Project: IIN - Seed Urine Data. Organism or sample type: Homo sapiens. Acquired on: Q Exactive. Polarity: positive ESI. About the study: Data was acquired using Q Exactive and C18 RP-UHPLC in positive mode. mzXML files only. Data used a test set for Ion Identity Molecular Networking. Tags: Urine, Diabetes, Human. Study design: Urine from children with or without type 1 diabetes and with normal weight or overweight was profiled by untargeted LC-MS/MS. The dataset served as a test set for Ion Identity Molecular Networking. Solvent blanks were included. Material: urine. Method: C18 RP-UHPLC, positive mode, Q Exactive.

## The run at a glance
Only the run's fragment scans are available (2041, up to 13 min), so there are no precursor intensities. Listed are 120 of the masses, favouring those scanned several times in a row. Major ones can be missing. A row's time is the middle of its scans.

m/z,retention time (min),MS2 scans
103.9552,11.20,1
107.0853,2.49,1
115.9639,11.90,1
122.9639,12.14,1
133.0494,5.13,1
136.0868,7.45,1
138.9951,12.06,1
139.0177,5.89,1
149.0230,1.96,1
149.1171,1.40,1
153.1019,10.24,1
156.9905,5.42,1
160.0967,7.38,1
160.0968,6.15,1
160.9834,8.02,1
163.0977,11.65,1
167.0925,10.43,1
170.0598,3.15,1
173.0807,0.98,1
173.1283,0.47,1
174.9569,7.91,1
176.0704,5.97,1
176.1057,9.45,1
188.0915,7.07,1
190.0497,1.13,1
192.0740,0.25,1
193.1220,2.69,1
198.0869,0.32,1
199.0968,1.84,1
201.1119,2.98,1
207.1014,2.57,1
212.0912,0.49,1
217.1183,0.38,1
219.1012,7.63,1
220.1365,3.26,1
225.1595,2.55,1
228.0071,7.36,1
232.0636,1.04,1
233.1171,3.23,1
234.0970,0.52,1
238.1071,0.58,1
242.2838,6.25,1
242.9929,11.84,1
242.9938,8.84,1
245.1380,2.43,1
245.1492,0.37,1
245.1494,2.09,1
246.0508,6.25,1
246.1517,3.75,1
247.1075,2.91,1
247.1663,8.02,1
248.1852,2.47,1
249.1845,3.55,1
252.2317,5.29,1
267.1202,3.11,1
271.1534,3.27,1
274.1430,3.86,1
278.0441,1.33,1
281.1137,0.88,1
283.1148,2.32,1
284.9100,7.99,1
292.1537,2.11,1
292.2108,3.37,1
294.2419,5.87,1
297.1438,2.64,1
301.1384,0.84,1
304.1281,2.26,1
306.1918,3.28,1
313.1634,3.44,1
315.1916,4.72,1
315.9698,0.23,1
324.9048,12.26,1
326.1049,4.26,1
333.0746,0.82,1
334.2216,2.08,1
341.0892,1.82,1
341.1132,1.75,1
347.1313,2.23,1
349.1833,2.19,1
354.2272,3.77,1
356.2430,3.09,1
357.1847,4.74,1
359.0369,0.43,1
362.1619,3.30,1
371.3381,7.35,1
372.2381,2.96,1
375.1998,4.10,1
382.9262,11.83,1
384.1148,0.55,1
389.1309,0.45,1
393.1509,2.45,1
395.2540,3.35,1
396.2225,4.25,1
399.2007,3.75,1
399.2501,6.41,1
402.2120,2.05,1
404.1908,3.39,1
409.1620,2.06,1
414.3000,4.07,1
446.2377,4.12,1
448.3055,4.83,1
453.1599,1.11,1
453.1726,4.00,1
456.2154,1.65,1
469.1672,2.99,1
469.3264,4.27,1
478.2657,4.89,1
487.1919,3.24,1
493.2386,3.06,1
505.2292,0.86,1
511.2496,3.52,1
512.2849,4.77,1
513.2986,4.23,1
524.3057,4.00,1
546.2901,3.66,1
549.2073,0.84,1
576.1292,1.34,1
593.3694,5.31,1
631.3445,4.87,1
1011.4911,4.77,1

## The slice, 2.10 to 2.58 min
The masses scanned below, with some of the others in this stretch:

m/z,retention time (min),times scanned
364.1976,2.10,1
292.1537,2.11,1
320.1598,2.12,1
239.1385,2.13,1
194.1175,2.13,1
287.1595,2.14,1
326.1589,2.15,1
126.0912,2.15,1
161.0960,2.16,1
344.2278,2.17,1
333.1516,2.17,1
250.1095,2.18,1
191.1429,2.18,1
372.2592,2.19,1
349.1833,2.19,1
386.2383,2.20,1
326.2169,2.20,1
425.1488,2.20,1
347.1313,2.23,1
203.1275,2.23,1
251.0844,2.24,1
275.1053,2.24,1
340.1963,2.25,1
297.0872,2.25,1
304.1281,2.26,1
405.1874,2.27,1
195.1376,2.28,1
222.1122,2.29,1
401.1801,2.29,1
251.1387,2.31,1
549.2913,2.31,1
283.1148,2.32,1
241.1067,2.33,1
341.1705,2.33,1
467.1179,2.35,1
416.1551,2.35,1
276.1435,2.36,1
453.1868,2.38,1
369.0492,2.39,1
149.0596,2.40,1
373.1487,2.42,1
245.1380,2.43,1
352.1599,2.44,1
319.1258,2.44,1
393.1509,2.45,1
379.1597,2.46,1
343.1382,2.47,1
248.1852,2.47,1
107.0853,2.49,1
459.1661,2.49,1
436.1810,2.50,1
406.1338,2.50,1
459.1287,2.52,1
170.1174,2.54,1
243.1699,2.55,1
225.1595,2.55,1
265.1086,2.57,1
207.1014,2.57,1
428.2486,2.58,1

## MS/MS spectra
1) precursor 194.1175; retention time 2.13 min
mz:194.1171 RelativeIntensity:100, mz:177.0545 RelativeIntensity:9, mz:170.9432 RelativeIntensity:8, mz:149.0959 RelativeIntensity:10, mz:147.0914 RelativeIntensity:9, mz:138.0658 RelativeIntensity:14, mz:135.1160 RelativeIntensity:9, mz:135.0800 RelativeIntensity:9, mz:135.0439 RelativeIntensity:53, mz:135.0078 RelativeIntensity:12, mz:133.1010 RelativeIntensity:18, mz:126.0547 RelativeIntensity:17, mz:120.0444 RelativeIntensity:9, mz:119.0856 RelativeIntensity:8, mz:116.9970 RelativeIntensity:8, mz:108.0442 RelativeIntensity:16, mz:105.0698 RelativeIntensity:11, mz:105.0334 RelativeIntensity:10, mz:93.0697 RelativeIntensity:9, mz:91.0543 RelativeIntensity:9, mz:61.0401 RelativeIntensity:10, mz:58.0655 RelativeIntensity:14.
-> Ion C11H16NO2+, likely [M+H]+ of C11H15NO2; structure open.
Fragment ions: 194.1171 precursor; 149.0959 C10H13O+; 135.1160 C10H15+; 135.0800 C9H11O+; 135.0439 C8H7O2+; 133.1010 C10H13+; 126.0547 C6H8NO2+; 120.0444 C7H6NO+; 119.0856 C9H11+; 108.0442 C6H6NO+; 105.0698 C8H9+; 105.0334 C7H5O+; 93.0697 C7H9+; 91.0543 C7H7+; 58.0655 C3H8N+
Ranked candidates for C11H15NO2 [M+H]+: 1,3-Benzodioxolylbutanamine, CCC(N)Cc1ccc2c(c1)OCO2 (0.10); 2-oxa-4-azatetracyclo[6.3.1.16,10.01,5]tridecan-3-one, O=C1NC2C3CC4CC(C3)CC2(C4)O1 (0.07); CNC(C)Cc1cccc(C(=O)O)c1 (in silico) (0.04); other (0.79)

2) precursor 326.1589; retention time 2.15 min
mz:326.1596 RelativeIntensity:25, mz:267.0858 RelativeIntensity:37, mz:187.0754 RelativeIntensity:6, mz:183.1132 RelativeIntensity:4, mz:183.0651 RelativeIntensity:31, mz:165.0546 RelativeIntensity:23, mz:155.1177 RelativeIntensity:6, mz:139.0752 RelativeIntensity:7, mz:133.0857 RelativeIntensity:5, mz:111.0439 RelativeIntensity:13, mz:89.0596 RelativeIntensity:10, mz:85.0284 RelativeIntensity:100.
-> Best ion formula, uncertain: C16H24NO6+.
Fragment ions: 326.1596 precursor; 267.0858 C13H15O6+; 183.0651 C9H11O4+; 165.0546 C9H9O3+; 139.0752 C8H11O2+; 133.0857 C6H13O3+; 111.0439 C6H7O2+; 89.0596 C4H9O2+; 85.0284 C4H5O2+

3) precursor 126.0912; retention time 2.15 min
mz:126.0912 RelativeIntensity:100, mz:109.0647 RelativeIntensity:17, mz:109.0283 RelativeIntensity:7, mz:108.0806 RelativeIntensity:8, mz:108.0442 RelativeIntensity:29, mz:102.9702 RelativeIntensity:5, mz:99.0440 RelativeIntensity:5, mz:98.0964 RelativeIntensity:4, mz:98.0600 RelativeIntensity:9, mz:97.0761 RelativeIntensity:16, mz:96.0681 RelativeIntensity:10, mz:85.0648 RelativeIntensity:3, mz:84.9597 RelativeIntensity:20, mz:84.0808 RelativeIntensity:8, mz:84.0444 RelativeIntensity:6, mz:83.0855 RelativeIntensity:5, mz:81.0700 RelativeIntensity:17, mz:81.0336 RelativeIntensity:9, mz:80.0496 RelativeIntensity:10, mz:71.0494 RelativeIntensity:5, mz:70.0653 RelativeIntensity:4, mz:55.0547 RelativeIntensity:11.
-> Ion formula C7H12NO+; adduct and structure open.
Fragment ions: 126.0912 precursor; 109.0647 C7H9O+; 108.0806 C7H10N+; 98.0964 C6H12N+; 98.0600 C5H8NO+; 85.0648 C5H9O+; 84.0808 C5H10N+; 84.0444 C4H6NO+; 83.0855 C6H11+; 81.0700 C6H9+; 81.0336 C5H5O+; 80.0496 C5H6N+; 71.0494 C4H7O+; 70.0653 C4H8N+; 55.0547 C4H7+

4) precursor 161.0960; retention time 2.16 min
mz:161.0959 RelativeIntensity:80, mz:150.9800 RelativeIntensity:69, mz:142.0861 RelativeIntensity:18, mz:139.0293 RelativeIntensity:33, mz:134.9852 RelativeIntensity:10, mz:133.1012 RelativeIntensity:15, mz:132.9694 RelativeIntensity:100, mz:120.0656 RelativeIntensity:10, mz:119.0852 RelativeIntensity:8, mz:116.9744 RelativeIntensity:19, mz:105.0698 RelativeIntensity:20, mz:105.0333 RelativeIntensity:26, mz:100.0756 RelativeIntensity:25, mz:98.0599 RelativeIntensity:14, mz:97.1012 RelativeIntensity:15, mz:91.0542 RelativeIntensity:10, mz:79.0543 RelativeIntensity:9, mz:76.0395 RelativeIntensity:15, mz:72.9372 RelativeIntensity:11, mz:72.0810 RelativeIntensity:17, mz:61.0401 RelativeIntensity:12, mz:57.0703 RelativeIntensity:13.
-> Best ion formula, uncertain: C11H13O+. Much of the strong signal is not assigned to this ion.

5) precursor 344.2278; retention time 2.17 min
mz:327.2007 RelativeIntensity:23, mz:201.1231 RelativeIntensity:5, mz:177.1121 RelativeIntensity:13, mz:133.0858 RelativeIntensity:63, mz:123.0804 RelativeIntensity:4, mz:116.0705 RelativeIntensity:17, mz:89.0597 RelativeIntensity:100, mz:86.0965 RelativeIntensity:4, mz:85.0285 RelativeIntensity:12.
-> [M+NH4]+ of C14H30O8: heptaethylene glycol, OCCOCCOCCOCCOCCOCCOCCO. Class: Organooxygen compounds.
Fragment ions: 327.2007 C14H31O8+; 177.1121 C8H17O4+ from *CCOCCOCCOCCO; 133.0858 C6H13O3+ from *CCOCCOCCO; 123.0804 C8H11O+; 89.0597 C4H9O2+ from *CCOCCO; 85.0285 C4H5O2+
Ranked candidates for C14H30O8 [M+NH4]+: heptaethylene glycol, OCCOCCOCCOCCOCCOCCOCCO (0.94); other (0.06)

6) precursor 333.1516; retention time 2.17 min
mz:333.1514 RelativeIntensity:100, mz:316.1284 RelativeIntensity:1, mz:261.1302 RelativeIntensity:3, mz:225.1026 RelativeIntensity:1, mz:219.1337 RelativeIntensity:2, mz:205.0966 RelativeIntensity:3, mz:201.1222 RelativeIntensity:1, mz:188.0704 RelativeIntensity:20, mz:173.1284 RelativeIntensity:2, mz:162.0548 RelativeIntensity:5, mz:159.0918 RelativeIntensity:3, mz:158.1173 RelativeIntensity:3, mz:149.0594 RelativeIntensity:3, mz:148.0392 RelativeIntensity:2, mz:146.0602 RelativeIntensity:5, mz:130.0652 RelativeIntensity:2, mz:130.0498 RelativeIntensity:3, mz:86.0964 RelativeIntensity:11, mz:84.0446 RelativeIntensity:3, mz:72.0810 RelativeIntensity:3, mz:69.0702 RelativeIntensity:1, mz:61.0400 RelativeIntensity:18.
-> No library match. No formula scored well. Small ions: 173.1284 C8H17N2O2+, 159.0918 C10H11N2+, 158.1173 C8H16NO2+, 130.0652 C9H8N+, 130.0498 C5H8NO3+, 86.0964 C5H12N+, 84.0446 C4H6NO+, 72.0810 C4H10N+. Possible markers: 86.0964 (leucine or isoleucine immonium), 84.0446 (glutamate or glutamine fragment).

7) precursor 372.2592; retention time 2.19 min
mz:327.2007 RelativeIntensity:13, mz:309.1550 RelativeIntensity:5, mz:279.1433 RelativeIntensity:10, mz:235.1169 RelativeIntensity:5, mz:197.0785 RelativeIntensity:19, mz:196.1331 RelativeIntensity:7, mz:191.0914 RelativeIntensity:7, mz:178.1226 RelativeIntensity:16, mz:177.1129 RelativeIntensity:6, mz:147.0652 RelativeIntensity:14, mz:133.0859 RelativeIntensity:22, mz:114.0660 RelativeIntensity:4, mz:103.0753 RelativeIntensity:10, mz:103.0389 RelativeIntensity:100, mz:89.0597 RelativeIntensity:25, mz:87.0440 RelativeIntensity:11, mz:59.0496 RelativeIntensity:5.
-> Ion C16H38NO8+, likely [M+NH4]+ of C16H34O8; structure open.
Fragment ions: 327.2007 C14H31O8+; 196.1331 C11H18NO2+; 191.0914 C8H15O5+; 178.1226 C11H16NO+; 177.1129 C8H17O4+; 147.0652 C6H11O4+; 133.0859 C6H13O3+; 103.0753 C5H11O2+; 103.0389 C4H7O3+; 89.0597 C4H9O2+; 87.0440 C4H7O2+; 59.0496 C3H7O+
Ranked candidates for C16H34O8 [M+NH4]+: CCOCCOCCOCCOCCOCCOCCOCCO (0.13); other (0.87)

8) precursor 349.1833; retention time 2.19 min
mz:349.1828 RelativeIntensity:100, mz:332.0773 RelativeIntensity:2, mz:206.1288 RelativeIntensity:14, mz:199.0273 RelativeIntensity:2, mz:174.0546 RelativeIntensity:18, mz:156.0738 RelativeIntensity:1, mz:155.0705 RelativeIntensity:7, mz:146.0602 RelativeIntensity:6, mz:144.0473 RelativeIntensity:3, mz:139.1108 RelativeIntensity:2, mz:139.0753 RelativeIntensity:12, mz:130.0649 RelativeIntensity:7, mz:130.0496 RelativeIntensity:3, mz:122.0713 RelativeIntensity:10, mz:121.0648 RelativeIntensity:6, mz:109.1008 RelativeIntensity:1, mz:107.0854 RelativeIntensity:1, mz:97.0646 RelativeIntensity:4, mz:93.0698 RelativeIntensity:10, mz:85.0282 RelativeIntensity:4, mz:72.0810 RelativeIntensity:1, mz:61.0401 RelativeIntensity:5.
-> Comes out with scan 5, and the two masses fit one molecule, C14H30O8, as [M+NH4]+ there and [M+Na]+ here. So this ion is probably C14H30NaO8+.

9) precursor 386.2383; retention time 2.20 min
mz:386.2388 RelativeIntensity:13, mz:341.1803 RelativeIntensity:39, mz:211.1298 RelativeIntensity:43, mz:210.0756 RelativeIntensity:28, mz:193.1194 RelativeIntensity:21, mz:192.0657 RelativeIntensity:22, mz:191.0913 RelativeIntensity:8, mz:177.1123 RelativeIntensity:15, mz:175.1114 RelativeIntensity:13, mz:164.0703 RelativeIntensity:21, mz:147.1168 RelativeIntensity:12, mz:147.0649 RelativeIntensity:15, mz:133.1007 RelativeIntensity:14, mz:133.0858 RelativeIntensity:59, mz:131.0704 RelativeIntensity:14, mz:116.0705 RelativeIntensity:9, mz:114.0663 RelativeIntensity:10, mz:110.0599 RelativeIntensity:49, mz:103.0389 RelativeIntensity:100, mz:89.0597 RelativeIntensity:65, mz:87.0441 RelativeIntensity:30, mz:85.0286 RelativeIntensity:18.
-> Reads as magnesium adduct ion (MgC18H36NO6+).

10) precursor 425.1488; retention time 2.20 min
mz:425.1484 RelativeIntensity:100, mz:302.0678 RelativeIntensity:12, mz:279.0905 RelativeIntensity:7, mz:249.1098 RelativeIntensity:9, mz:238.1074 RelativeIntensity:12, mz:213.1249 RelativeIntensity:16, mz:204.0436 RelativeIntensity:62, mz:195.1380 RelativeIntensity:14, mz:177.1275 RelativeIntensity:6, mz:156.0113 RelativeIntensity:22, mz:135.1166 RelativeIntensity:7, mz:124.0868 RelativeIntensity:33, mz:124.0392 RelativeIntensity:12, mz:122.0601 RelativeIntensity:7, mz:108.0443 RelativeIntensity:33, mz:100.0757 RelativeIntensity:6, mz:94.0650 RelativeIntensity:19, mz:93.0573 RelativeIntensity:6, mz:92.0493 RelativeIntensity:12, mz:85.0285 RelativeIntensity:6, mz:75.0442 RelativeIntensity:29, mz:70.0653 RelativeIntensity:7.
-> Ion C18H25N4O6S+, likely [M+H]+ of C18H24N4O6S; structure open.
Fragment ions: 425.1484 precursor; 279.0905 C12H15N4O2S+; 249.1098 C12H15N3O3+•; 238.1074 C12H16NO4+; 213.1249 C13H15N3+•; 195.1380 C12H19O2+; 177.1275 C12H17O+; 156.0113 C6H6NO2S+; 135.1166 C10H15+; 124.0868 C6H10N3+; 124.0392 C6H6NO2+; 122.0601 C7H8NO+; 108.0443 C6H6NO+; 100.0757 C5H10NO+; 94.0650 C6H8N+; 93.0573 C6H7N+•; 92.0493 C6H6N+; 85.0285 C4H5O2+; 75.0442 C3H7O2+; 70.0653 C4H8N+
Ranked candidates for C18H24N4O6S [M+H]+: Cc1cc(C)nc(NS(=O)(=O)c2ccc(NC3OC(C)C(O)C(O)C3O)cc2)n1 (in silico) (0.21); other (0.79)

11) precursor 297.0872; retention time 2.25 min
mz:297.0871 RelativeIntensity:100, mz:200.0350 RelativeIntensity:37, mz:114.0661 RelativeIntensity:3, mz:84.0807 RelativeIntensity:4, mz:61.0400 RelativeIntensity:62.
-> Ion C11H18N2NaO4S+, likely [M+Na]+ of C11H18N2O4S; structure open. Class: Carboxylic acids and derivatives. Another ion of the same compound would help confirm this.
Fragment ions: 297.0871 precursor; 200.0350 C6H11NNaO3S+; 84.0807 C5H10N+

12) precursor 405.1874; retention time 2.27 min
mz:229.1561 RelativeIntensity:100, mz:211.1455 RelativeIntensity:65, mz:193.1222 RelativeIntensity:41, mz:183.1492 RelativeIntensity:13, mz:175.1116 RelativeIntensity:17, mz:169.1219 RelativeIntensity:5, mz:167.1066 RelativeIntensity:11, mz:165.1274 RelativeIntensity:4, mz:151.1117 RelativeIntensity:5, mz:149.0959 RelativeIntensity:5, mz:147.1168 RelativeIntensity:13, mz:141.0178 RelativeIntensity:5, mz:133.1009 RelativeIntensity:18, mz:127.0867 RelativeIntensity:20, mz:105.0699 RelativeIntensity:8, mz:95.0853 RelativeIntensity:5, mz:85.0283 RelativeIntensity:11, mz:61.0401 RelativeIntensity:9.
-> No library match. No formula scored well. Neutral losses: C6H8O6 to 229.1561. Small ions: 151.1117 C10H15O+, 149.0959 C10H13O+, 147.1168 C11H15+, 133.1009 C10H13+, 127.0867 C6H11N2O+, 105.0699 C8H9+, 85.0283 C4H5O2+.

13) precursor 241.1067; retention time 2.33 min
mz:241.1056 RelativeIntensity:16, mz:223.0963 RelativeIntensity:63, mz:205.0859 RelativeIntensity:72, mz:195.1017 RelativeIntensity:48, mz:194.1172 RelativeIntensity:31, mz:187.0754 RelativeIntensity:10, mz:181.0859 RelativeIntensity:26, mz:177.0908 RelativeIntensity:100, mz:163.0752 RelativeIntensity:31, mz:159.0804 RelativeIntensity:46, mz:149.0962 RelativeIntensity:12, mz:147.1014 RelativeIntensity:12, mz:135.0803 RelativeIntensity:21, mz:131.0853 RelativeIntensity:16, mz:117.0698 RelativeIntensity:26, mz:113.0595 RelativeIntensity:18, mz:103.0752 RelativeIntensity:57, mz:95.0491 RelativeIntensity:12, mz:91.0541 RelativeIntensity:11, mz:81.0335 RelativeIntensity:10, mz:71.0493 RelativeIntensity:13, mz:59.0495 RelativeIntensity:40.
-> Ion formula C12H17O5+; adduct and structure open.
Fragment ions: 241.1056 precursor; 223.0963 C12H15O4+; 205.0859 C12H13O3+; 195.1017 C11H15O3+; 187.0754 C12H11O2+; 181.0859 C10H13O3+; 177.0908 C11H13O2+; 163.0752 C10H11O2+; 159.0804 C11H11O+; 149.0962 C10H13O+; 135.0803 C9H11O+; 131.0853 C10H11+; 117.0698 C9H9+; 113.0595 C6H9O2+; 103.0752 C5H11O2+; 95.0491 C6H7O+; 91.0541 C7H7+; 81.0335 C5H5O+; 71.0493 C4H7O+; 59.0495 C3H7O+

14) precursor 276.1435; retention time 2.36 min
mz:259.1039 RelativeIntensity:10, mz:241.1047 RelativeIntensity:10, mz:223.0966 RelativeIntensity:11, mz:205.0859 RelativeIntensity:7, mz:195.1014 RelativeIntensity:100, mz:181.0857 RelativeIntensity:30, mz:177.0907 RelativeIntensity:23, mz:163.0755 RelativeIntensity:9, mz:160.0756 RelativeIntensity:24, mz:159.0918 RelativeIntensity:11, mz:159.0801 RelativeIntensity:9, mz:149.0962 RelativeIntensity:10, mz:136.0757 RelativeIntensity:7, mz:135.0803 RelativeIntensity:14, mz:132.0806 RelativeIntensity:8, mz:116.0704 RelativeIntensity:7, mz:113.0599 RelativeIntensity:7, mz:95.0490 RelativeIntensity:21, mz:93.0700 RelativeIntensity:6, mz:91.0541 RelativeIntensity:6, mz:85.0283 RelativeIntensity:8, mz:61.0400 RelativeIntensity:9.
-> Ion formula C12H22NO6+; adduct and structure open.
Fragment ions: 223.0966 C12H15O4+; 205.0859 C12H13O3+; 195.1014 C11H15O3+; 181.0857 C10H13O3+; 177.0907 C11H13O2+; 163.0755 C10H11O2+; 160.0756 C10H10NO+; 159.0801 C11H11O+; 149.0962 C10H13O+; 135.0803 C9H11O+; 113.0599 C6H9O2+; 95.0490 C6H7O+; 93.0700 C7H9+; 91.0541 C7H7+; 85.0283 C4H5O2+

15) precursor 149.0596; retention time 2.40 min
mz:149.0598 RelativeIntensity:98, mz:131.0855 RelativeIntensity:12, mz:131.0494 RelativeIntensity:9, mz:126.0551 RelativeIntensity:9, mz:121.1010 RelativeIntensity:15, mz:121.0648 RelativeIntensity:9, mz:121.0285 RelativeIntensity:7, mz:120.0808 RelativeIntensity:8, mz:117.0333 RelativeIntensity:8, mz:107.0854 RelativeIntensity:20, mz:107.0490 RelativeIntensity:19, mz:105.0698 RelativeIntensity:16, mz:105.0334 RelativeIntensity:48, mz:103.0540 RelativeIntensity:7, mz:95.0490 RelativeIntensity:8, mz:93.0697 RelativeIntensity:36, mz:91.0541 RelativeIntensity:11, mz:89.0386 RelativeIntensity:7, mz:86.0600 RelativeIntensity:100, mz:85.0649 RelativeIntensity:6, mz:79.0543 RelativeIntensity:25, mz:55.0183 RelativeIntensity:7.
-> Ion formula C9H9O2+; adduct and structure open.
Fragment ions: 149.0598 precursor; 131.0494 C9H7O+; 121.0648 C8H9O+; 121.0285 C7H5O2+; 117.0333 C8H5O+; 107.0490 C7H7O+; 105.0698 C8H9+; 105.0334 C7H5O+; 103.0540 C8H7+; 95.0490 C6H7O+; 93.0697 C7H9+; 91.0541 C7H7+; 89.0386 C7H5+; 79.0543 C6H7+; 55.0183 C3H3O+

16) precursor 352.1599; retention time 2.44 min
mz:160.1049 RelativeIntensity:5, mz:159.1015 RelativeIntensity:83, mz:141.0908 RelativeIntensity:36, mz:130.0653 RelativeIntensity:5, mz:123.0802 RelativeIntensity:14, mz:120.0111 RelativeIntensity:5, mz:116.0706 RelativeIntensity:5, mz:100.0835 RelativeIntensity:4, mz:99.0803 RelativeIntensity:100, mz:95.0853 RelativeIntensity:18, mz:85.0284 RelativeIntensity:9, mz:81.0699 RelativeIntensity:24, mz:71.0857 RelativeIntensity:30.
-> Ion C14H26NO9+, likely [M+NH4]+ of C14H22O9; structure open.
Fragment ions: 159.1015 C8H15O3+; 141.0908 C8H13O2+; 123.0802 C8H11O+; 99.0803 C6H11O+; 95.0853 C7H11+; 85.0284 C4H5O2+; 81.0699 C6H9+; 71.0857 C5H11+

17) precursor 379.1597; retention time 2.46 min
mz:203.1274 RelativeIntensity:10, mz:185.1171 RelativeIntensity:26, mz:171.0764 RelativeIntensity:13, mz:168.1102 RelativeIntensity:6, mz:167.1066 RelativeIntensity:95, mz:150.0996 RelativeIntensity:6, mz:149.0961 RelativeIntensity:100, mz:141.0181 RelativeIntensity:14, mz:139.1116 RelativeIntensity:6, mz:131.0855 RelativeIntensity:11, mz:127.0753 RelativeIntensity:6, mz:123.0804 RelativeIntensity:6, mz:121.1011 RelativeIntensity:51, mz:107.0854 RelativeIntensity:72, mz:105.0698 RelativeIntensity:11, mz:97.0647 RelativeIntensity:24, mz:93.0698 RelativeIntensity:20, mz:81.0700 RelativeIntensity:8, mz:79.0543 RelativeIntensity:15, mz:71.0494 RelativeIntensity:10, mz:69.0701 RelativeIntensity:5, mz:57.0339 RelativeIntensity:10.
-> Ion formula C16H27O10+; adduct and structure open.
Fragment ions: 203.1274 C10H19O4+; 185.1171 C10H17O3+; 167.1066 C10H15O2+; 149.0961 C10H13O+; 141.0181 C6H5O4+; 139.1116 C9H15O+; 131.0855 C10H11+; 127.0753 C7H11O2+; 123.0804 C8H11O+; 121.1011 C9H13+; 107.0854 C8H11+; 105.0698 C8H9+; 97.0647 C6H9O+; 93.0698 C7H9+; 81.0700 C6H9+; 79.0543 C6H7+; 71.0494 C4H7O+; 69.0701 C5H9+; 57.0339 C3H5O+

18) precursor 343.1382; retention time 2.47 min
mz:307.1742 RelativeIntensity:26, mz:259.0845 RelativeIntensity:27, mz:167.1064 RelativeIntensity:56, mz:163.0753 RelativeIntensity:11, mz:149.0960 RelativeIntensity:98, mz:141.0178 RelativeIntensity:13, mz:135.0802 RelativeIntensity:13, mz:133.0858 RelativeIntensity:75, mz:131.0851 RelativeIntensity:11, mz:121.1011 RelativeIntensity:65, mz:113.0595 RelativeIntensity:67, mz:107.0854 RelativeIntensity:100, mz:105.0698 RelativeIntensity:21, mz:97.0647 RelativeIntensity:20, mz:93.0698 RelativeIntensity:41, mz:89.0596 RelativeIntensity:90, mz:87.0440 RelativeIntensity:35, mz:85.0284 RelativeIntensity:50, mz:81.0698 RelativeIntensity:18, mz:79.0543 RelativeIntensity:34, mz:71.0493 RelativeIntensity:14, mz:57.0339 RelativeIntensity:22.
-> Ion formula C16H23O8+; adduct and structure open.
Fragment ions: 167.1064 C10H15O2+; 163.0753 C10H11O2+; 149.0960 C10H13O+; 141.0178 C6H5O4+; 135.0802 C9H11O+; 133.0858 C6H13O3+; 131.0851 C10H11+; 121.1011 C9H13+; 113.0595 C6H9O2+; 107.0854 C8H11+; 105.0698 C8H9+; 97.0647 C6H9O+; 93.0698 C7H9+; 89.0596 C4H9O2+; 87.0440 C4H7O2+; 85.0284 C4H5O2+; 81.0698 C6H9+; 79.0543 C6H7+; 71.0493 C4H7O+; 57.0339 C3H5O+

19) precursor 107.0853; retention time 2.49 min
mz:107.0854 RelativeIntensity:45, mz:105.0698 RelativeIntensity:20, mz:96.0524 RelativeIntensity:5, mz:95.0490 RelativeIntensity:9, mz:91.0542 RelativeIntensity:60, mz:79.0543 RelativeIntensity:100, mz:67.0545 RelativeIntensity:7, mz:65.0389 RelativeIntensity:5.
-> Ion formula C8H11+; adduct and structure open.
Fragment ions: 107.0854 precursor; 91.0542 C7H7+; 79.0543 C6H7+; 67.0545 C5H7+; 65.0389 C5H5+
Ranked candidates for C8H12O [M+H-H2O]+: 2,5-dimethylcyclohexa-2,4-dien-1-ol, CC1=CC=C(C)C(O)C1 (0.07); 1,5-dimethylcyclohexa-2,4-dien-1-ol, CC1=CC=CC(C)(O)C1 (0.06); 1,4-dimethylcyclohexa-2,4-dien-1-ol, CC1=CCC(C)(O)C=C1 (0.05); other (0.82)

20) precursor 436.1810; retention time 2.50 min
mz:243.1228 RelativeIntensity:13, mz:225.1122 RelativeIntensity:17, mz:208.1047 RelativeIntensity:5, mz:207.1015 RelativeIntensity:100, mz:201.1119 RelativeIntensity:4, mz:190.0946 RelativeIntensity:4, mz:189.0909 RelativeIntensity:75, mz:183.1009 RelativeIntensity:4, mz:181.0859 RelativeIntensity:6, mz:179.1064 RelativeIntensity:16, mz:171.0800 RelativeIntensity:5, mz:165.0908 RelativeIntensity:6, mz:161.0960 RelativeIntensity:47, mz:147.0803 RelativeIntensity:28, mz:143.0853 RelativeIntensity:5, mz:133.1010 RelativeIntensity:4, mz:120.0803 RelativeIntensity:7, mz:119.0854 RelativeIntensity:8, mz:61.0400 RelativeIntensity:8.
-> Ion C18H30NO11+, likely [M+NH4]+ of C18H26O11; structure open.
Fragment ions: 243.1228 C12H19O5+; 225.1122 C12H17O4+; 207.1015 C12H15O3+; 201.1119 C10H17O4+; 189.0909 C12H13O2+; 183.1009 C10H15O3+; 181.0859 C10H13O3+; 179.1064 C11H15O2+; 171.0800 C12H11O+; 165.0908 C10H13O2+; 161.0960 C11H13O+; 147.0803 C10H11O+; 143.0853 C11H11+; 133.1010 C10H13+; 119.0854 C9H11+

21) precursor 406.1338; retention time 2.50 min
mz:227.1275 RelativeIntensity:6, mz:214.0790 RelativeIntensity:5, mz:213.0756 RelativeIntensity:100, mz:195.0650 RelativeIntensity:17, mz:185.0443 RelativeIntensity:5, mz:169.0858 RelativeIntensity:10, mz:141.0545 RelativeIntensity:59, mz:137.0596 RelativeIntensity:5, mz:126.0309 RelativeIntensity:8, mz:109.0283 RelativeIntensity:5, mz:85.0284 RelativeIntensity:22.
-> Ion C16H24NO11+, likely [M+NH4]+ of C16H20O11; structure open.
Fragment ions: 227.1275 C12H19O4+; 213.0756 C10H13O5+; 195.0650 C10H11O4+; 185.0443 C8H9O5+; 169.0858 C9H13O3+; 141.0545 C7H9O3+; 137.0596 C8H9O2+; 109.0283 C6H5O2+; 85.0284 C4H5O2+

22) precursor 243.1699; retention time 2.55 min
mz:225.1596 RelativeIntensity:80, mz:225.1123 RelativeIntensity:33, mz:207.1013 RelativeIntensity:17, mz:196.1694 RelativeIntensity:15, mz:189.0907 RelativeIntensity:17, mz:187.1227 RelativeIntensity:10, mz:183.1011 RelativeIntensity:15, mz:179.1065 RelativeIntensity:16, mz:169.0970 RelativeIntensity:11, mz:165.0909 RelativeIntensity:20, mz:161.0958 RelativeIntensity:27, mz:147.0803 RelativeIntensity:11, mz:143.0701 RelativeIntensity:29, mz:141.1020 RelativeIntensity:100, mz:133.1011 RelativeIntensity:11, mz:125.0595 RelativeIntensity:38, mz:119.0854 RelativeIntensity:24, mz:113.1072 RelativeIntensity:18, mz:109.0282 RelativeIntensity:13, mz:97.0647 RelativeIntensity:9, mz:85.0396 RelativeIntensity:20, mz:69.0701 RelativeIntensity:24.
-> Ion C12H23N2O3+, likely [M+H]+ of C12H22N2O3; structure open.
Fragment ions: 225.1596 C12H21N2O2+; 183.1011 C10H15O3+; 179.1065 C11H15O2+; 169.0970 C8H13N2O2+; 165.0909 C10H13O2+; 161.0958 C11H13O+; 147.0803 C10H11O+; 143.0701 C7H11O3+; 141.1020 C7H13N2O+; 133.1011 C10H13+; 125.0595 C7H9O2+; 119.0854 C9H11+; 113.1072 C6H13N2+; 109.0282 C6H5O2+; 97.0647 C6H9O+; 85.0396 C3H5N2O+; 69.0701 C5H9+

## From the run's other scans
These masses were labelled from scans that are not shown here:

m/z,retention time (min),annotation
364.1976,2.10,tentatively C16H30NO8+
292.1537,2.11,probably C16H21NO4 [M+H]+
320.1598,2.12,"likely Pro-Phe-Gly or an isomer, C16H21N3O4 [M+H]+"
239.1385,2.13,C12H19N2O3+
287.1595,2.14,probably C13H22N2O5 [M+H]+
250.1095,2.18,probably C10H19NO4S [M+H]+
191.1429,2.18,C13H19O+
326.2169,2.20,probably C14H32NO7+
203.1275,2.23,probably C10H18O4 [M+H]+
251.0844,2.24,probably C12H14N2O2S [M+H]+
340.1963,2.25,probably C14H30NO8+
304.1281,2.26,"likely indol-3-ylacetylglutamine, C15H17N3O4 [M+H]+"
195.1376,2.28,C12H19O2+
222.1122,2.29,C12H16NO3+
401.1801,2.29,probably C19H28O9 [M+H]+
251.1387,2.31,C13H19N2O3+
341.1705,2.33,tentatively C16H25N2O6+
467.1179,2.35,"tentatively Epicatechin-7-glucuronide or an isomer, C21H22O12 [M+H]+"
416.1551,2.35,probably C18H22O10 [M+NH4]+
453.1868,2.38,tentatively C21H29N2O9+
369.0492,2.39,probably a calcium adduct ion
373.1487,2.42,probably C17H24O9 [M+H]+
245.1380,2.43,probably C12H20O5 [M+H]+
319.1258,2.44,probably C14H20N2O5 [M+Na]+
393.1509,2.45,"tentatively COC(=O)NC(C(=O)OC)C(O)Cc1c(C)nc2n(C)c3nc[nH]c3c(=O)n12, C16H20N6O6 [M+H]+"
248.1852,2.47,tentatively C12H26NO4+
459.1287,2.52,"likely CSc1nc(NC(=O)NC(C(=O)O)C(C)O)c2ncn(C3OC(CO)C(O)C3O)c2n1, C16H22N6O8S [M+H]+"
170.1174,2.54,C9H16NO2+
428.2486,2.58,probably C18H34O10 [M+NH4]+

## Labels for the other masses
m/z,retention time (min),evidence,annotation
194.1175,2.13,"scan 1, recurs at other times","probably C11H15NO2 [M+H]+ (perhaps background, or a peak's tail)"
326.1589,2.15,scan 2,tentatively C16H24NO6+
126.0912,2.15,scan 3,C7H12NO+
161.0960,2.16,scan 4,tentatively C11H13O+ (the spectrum may be mixed)
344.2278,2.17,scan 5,"heptaethylene glycol, C14H30O8 [M+NH4]+, usually a lab contaminant"
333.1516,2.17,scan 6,no label
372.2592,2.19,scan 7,probably C16H34O8 [M+NH4]+
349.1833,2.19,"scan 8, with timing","probably [M+Na]+ of the molecule that gives 344.2278 (heptaethylene glycol), usually a lab contaminant"
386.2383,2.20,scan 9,probably a magnesium adduct ion
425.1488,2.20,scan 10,probably C18H24N4O6S [M+H]+
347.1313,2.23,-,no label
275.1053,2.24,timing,probably [M+H]+ of the molecule that gives 297.0872 (C11H18N2O4S)
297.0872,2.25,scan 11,probably C11H18N2O4S [M+Na]+
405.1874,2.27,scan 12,no label
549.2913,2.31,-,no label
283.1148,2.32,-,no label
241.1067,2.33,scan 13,C12H17O5+
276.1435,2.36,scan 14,C12H22NO6+
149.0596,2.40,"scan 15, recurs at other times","C9H9O2+ (perhaps background, or a peak's tail)"
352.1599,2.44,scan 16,probably C14H22O9 [M+NH4]+
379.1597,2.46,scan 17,C16H27O10+
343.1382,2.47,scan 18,C16H23O8+
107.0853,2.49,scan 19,C8H11+
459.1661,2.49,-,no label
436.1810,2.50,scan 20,probably C18H26O11 [M+NH4]+
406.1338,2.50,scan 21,probably C16H20O11 [M+NH4]+
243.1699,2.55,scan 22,probably C12H22N2O3 [M+H]+
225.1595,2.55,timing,probably [M+H-H2O]+ of the molecule that gives 243.1699 (C12H22N2O3)
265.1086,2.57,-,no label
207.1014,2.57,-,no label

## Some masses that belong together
- At 2.17 min, 2 masses probably come from one molecule, heptaethylene glycol (C14H30O8), usually a lab contaminant: 344.2278 [M+NH4]+ and 349.1833 [M+Na]+.
- At 2.25 min, 2 masses probably come from one molecule, C11H18N2O4S: 297.0872 [M+Na]+ and 275.1053 [M+H]+.
- At 2.55 min, 2 masses probably come from one molecule, C12H22N2O3: 243.1699 [M+H]+ and 225.1595 [M+H-H2O]+.